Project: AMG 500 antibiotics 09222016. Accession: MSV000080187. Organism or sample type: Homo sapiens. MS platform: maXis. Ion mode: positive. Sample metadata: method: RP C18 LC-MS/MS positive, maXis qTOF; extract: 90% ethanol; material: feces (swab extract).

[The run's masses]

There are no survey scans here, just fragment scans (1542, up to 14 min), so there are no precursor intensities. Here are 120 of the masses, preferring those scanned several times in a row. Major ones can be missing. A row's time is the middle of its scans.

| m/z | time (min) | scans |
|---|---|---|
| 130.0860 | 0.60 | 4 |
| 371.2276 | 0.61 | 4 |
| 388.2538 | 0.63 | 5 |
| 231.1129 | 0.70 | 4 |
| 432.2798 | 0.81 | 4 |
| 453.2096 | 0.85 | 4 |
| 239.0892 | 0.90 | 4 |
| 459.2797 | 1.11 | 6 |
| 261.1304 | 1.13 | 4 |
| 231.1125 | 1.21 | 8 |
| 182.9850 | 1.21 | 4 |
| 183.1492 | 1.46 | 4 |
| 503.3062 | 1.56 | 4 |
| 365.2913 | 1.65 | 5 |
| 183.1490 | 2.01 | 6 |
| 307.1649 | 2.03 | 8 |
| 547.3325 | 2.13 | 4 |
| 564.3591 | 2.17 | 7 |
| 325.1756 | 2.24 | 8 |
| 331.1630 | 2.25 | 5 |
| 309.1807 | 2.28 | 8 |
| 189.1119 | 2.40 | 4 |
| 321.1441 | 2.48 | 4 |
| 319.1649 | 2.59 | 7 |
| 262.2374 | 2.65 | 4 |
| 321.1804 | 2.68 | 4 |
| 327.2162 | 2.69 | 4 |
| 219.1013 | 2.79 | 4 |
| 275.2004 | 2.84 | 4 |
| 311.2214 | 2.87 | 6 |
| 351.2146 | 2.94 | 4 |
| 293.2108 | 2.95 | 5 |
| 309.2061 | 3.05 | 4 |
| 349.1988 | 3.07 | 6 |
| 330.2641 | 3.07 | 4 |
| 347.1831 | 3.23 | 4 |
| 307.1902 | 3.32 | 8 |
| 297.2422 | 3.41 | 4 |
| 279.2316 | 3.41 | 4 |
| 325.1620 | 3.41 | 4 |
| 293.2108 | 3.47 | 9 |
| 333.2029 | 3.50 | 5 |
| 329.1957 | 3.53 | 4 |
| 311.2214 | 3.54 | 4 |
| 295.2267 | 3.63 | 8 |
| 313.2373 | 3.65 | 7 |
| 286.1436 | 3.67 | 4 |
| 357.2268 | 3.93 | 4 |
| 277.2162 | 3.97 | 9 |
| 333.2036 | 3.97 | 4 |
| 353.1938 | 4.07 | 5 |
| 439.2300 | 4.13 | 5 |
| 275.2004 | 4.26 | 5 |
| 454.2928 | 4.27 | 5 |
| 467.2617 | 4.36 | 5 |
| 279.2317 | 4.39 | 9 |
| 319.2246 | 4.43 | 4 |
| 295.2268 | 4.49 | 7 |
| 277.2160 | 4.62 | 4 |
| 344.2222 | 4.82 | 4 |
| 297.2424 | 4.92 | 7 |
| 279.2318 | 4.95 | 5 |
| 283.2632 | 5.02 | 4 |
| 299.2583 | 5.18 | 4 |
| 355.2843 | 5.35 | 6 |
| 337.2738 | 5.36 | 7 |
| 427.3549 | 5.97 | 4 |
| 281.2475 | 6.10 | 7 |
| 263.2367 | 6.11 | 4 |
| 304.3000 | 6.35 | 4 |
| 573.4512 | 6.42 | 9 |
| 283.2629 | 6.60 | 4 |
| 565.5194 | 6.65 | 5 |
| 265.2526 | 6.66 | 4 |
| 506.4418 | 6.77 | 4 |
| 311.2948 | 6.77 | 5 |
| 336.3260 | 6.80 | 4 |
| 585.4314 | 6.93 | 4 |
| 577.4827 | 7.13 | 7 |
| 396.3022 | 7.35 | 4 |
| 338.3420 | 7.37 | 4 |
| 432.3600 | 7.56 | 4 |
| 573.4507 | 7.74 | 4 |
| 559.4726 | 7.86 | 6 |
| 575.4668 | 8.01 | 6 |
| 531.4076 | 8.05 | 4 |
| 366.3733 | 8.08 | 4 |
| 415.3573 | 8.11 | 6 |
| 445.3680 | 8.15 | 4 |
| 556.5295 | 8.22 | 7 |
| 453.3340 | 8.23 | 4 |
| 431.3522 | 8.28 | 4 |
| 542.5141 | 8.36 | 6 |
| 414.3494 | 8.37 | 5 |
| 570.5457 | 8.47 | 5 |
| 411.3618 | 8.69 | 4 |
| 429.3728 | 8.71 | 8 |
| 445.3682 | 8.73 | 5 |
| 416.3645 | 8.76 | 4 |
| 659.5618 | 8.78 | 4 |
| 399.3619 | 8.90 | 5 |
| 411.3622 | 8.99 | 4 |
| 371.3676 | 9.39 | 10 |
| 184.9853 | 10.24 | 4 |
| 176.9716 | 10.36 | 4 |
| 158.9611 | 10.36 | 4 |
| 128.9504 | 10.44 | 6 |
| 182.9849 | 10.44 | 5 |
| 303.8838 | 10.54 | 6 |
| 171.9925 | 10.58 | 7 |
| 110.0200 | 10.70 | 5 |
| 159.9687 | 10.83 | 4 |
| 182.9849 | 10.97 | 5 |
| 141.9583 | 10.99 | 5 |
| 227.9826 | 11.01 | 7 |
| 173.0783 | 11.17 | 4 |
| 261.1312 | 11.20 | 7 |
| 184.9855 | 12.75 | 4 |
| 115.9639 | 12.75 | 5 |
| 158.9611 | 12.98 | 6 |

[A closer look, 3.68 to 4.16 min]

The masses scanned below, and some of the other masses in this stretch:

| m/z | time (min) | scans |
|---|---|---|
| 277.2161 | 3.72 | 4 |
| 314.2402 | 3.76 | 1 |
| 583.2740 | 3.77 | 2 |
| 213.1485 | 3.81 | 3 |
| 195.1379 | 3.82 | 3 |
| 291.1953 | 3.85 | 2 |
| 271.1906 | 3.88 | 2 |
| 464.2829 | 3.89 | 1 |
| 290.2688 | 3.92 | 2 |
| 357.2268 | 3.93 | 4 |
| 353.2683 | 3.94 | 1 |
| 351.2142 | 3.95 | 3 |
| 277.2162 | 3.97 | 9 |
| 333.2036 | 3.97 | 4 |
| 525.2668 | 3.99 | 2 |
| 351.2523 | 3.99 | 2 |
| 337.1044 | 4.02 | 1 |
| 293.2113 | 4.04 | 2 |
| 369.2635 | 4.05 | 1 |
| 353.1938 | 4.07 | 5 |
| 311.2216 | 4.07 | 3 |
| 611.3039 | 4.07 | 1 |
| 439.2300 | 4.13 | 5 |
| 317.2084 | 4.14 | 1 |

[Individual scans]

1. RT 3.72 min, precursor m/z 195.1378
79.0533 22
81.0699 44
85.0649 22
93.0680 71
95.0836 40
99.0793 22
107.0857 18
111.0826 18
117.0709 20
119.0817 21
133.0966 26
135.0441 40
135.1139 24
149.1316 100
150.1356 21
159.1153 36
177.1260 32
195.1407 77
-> Precursor loses H2O to 177.1260, 2 H2O to 159.1153, CH2O2 to 149.1316. Small ions: 149.1316 C11H17+, 107.0857 C8H11+, 85.0649 C5H9O+, 81.0699 C6H9+, 79.0533 C6H7+.

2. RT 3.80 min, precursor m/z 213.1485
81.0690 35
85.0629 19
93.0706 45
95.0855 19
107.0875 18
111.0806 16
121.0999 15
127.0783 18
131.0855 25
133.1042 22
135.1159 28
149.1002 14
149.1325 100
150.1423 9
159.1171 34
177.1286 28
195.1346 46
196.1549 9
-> The ion is C12H21O3+. Another ion of the same compound would help confirm this.
Annotated peaks:
159.1171: C12H15+
149.1325: C11H17+
135.1159: C10H15+
131.0855: C10H11+
121.0999: C9H13+
111.0806: C7H11O+
95.0855: C7H11+
93.0706: C7H9+
81.0690: C6H9+

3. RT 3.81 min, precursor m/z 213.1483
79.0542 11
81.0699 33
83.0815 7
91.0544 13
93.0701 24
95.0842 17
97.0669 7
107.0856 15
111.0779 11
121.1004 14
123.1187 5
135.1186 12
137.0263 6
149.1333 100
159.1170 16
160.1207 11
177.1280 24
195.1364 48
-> The ion is C12H21O3+. Another ion of the same compound would help confirm this.

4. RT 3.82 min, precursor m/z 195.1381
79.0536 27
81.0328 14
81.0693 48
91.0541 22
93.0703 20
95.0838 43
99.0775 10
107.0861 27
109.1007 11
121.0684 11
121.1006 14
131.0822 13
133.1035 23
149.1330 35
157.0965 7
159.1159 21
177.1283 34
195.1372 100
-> The ion is C12H19O2+.
Annotated peaks:
195.1372: C12H19O2+ precursor
159.1159: C12H15+
149.1330: C11H17+
121.1006: C9H13+
109.1007: C8H13+
107.0861: C8H11+
93.0703: C7H9+
91.0541: C7H7+
81.0693: C6H9+
81.0328: C5H5O+
79.0536: C6H7+

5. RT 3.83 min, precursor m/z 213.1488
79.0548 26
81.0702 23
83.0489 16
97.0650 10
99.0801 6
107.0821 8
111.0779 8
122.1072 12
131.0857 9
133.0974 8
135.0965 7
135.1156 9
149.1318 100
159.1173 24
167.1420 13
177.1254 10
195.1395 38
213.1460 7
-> The ion is C12H21O3+. Another ion of the same compound would help confirm this.
Annotated peaks:
213.1460: C12H21O3+ precursor
167.1420: C11H19O+
159.1173: C12H15+
149.1318: C11H17+
135.1156: C10H15+
131.0857: C10H11+
99.0801: C6H11O+
97.0650: C6H9O+
83.0489: C5H7O+
81.0702: C6H9+
79.0548: C6H7+

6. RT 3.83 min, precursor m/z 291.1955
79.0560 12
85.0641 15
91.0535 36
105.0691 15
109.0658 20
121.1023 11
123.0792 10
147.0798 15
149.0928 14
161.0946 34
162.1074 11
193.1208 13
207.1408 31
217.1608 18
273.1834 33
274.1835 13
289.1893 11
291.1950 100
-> The ion is C18H27O3+.

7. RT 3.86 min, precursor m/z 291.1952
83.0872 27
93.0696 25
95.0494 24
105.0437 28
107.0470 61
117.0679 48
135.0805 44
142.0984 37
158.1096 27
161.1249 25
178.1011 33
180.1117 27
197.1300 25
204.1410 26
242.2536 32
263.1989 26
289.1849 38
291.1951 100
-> The ion is C18H27O3+.

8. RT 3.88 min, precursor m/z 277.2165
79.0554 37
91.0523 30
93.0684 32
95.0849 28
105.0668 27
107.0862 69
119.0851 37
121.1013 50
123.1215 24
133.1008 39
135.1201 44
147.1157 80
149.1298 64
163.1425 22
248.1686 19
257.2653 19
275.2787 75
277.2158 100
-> The ion is C18H29O2+.

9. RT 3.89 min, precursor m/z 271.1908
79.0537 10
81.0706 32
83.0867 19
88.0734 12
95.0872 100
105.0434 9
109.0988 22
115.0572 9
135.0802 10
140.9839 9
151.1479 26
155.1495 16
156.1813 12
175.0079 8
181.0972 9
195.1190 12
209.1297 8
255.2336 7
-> Ion formula probably C15H27O4+. Some main peaks are unassigned, so the spectrum may be mixed.

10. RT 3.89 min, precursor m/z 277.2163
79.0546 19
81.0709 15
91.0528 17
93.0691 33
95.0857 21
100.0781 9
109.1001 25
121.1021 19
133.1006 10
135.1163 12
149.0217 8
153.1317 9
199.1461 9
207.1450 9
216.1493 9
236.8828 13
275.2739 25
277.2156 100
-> The ion is C18H29O2+.

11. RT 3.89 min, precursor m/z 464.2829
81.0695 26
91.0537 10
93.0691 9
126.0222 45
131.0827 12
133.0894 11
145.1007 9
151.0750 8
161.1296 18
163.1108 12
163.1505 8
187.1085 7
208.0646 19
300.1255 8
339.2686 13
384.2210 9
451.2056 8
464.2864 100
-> Small ions: 145.1007 C11H13+, 93.0691 C7H9+, 91.0537 C7H7+, 81.0695 C6H9+.

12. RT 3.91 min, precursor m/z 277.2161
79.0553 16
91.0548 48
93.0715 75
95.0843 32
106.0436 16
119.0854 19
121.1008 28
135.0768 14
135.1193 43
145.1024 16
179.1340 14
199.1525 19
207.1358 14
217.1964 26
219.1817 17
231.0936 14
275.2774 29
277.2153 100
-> The ion is C18H29O2+. Some main peaks are unassigned, so the spectrum may be mixed.

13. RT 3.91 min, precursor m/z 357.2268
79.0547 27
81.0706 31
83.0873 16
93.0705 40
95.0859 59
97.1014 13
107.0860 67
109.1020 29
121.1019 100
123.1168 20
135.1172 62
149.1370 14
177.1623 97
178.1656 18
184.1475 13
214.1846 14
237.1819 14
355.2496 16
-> The ion is C19H33O6+. This scan alone may not settle the call.

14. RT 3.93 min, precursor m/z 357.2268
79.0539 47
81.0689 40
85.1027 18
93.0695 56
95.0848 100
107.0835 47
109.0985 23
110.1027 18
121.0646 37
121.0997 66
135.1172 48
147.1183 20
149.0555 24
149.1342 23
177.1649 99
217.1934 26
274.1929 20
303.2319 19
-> The ion is C19H33O6+. This scan alone may not settle the call.

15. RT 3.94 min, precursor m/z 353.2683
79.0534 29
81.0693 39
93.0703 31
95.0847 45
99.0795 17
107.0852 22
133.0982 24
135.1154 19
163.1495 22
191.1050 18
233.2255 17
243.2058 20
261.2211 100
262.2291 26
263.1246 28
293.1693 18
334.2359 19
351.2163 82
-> Tentatively the lipid MG 18:3 (C21H36O4, [M+H]+).
Annotated peaks:
262.2291: C18H30O+•
261.2211: C18H29O+
233.2255: C17H29+
107.0852: C8H11+
99.0795: C6H11O+
95.0847: C7H11+
93.0703: C7H9+
81.0693: C6H9+
79.0534: C6H7+

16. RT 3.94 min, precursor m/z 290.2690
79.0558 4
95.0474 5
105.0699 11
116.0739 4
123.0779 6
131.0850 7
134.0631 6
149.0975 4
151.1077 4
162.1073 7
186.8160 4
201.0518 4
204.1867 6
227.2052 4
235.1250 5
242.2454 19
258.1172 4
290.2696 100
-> The ion is C16H36NO3+. This scan alone may not settle the call.

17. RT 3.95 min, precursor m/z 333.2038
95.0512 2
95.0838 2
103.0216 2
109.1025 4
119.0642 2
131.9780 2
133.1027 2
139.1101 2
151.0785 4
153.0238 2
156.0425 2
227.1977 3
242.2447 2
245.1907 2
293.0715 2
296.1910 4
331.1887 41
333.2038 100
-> Ion formula probably C18H30NaO4+.

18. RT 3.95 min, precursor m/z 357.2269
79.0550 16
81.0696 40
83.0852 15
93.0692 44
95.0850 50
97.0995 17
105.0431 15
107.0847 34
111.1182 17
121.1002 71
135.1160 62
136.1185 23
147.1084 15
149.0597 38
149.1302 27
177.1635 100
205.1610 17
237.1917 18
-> C19H33O6+; most likely C19H32O6 as [M+H]+. No structure assigned.
Annotated peaks:
177.1635: C13H21+
149.0597: C9H9O2+
135.1160: C10H15+
121.1002: C9H13+
107.0847: C8H11+
95.0850: C7H11+
93.0692: C7H9+
83.0852: C6H11+
81.0696: C6H9+
79.0550: C6H7+

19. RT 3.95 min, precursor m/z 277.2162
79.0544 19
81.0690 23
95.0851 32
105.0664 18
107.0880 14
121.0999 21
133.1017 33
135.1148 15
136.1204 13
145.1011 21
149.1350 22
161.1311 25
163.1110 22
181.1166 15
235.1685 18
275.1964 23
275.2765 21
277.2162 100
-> The ion is C18H29O2+.

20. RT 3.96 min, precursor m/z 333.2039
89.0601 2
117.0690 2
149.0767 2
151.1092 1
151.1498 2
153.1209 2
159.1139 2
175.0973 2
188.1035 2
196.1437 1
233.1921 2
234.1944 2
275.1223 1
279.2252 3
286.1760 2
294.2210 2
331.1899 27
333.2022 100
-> Ion formula probably C18H30NaO4+.

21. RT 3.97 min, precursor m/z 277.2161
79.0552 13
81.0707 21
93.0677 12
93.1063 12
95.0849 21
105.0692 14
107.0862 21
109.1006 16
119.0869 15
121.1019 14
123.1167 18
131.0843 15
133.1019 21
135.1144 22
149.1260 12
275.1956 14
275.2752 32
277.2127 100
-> Small ions: 123.1167 C9H15+, 109.1006 C8H13+, 105.0692 C8H9+, 95.0849 C7H11+.

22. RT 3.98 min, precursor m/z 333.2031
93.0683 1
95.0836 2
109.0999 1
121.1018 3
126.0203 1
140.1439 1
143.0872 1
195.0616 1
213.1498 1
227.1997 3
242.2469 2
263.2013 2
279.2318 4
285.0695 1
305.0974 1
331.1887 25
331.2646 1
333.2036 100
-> Ion formula probably C18H30NaO4+.

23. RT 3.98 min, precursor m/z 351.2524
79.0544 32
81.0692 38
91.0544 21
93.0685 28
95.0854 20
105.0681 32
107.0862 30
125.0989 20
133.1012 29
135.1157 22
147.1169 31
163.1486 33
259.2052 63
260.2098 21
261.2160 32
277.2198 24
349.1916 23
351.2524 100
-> The ion is C21H35O4+.

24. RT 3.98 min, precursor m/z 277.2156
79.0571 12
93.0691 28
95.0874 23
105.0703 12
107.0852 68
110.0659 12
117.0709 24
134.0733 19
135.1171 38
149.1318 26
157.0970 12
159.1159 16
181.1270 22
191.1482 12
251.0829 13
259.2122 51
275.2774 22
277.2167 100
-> The ion is C18H29O2+.

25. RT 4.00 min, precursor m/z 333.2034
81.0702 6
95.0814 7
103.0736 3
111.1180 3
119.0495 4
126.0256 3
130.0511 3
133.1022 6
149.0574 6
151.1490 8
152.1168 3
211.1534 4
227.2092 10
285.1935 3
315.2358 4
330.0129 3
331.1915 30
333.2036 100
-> The ion is C18H30NaO4+. Another ion of the same compound would help confirm this.

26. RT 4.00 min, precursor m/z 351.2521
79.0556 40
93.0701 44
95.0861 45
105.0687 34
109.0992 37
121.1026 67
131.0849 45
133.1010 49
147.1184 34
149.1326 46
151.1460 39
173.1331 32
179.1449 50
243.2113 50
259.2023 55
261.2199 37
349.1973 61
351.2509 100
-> The ion is C21H35O4+.

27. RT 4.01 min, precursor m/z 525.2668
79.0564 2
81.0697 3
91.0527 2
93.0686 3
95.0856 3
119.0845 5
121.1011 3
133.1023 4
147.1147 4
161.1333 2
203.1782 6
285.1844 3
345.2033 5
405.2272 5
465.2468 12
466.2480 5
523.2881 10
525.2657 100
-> Precursor loses C6H12O6 to 345.2033. Small ions: 121.1011 C9H13+, 95.0856 C7H11+, 81.0697 C6H9+.

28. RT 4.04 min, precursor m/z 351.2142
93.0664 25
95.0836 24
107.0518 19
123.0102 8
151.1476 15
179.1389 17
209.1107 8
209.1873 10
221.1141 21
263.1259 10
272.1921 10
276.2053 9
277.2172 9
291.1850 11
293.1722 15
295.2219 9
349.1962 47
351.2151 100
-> Ion formula probably C18H32NaO5+. The call may need more than this one scan.

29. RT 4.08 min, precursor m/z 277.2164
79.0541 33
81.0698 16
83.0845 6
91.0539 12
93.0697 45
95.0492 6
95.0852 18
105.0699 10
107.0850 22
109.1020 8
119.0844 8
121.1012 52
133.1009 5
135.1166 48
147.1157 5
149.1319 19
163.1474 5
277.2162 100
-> The ion is C18H29O2+.
Annotated peaks:
277.2162: C18H29O2+ precursor
163.1474: C12H19+
149.1319: C11H17+
147.1157: C11H15+
135.1166: C10H15+
133.1009: C10H13+
121.1012: C9H13+
119.0844: C9H11+
107.0850: C8H11+
105.0699: C8H9+
95.0852: C7H11+
95.0492: C6H7O+
93.0697: C7H9+
91.0539: C7H7+
83.0845: C6H11+
81.0698: C6H9+
79.0541: C6H7+

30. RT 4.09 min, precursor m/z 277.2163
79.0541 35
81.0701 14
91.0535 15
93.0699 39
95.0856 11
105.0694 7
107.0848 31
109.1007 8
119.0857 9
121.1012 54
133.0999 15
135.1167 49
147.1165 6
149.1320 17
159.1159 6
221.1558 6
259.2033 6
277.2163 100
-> The ion is C18H29O2+.
Annotated peaks:
277.2163: C18H29O2+ precursor
159.1159: C12H15+
149.1320: C11H17+
147.1165: C11H15+
135.1167: C10H15+
133.0999: C10H13+
121.1012: C9H13+
119.0857: C9H11+
109.1007: C8H13+
107.0848: C8H11+
105.0694: C8H9+
95.0856: C7H11+
93.0699: C7H9+
91.0535: C7H7+
81.0701: C6H9+
79.0541: C6H7+

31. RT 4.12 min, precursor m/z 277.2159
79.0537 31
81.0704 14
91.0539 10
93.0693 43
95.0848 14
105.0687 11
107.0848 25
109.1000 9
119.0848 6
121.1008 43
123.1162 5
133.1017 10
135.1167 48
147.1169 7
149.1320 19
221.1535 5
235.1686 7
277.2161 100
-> The ion is C18H29O2+.
Annotated peaks:
277.2161: C18H29O2+ precursor
235.1686: C15H23O2+
221.1535: C14H21O2+
149.1320: C11H17+
147.1169: C11H15+
135.1167: C10H15+
133.1017: C10H13+
123.1162: C9H15+
121.1008: C9H13+
119.0848: C9H11+
109.1000: C8H13+
107.0848: C8H11+
105.0687: C8H9+
95.0848: C7H11+
93.0693: C7H9+
91.0539: C7H7+
81.0704: C6H9+
79.0537: C6H7+

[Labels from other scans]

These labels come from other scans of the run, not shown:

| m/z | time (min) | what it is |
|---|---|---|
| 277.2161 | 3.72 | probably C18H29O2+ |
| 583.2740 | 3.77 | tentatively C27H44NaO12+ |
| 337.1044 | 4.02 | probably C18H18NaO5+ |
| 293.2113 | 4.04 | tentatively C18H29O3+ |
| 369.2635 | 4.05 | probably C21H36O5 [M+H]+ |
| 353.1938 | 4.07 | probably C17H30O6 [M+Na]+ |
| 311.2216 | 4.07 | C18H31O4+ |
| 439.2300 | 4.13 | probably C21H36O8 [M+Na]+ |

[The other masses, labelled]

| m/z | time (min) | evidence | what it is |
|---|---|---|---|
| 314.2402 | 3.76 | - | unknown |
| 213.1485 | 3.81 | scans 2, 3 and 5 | probably C12H21O3+ |
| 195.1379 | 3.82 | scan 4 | C12H19O2+ |
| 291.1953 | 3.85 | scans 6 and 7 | probably C18H27O3+ |
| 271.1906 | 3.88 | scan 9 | tentatively C15H27O4+ (the spectrum may be mixed) |
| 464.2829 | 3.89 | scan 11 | unknown |
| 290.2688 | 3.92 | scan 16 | probably C16H36NO3+ |
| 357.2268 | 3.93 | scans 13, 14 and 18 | probably C19H32O6 [M+H]+ |
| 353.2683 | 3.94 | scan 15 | tentatively MG 18:3, C21H36O4 [M+H]+ |
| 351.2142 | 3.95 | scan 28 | tentatively C18H32NaO5+ |
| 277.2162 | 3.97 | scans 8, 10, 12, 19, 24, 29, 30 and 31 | probably C18H29O2+ |
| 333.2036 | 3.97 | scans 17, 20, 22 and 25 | tentatively C18H30NaO4+ |
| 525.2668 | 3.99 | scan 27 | unknown |
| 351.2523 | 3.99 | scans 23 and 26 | probably C21H35O4+ |
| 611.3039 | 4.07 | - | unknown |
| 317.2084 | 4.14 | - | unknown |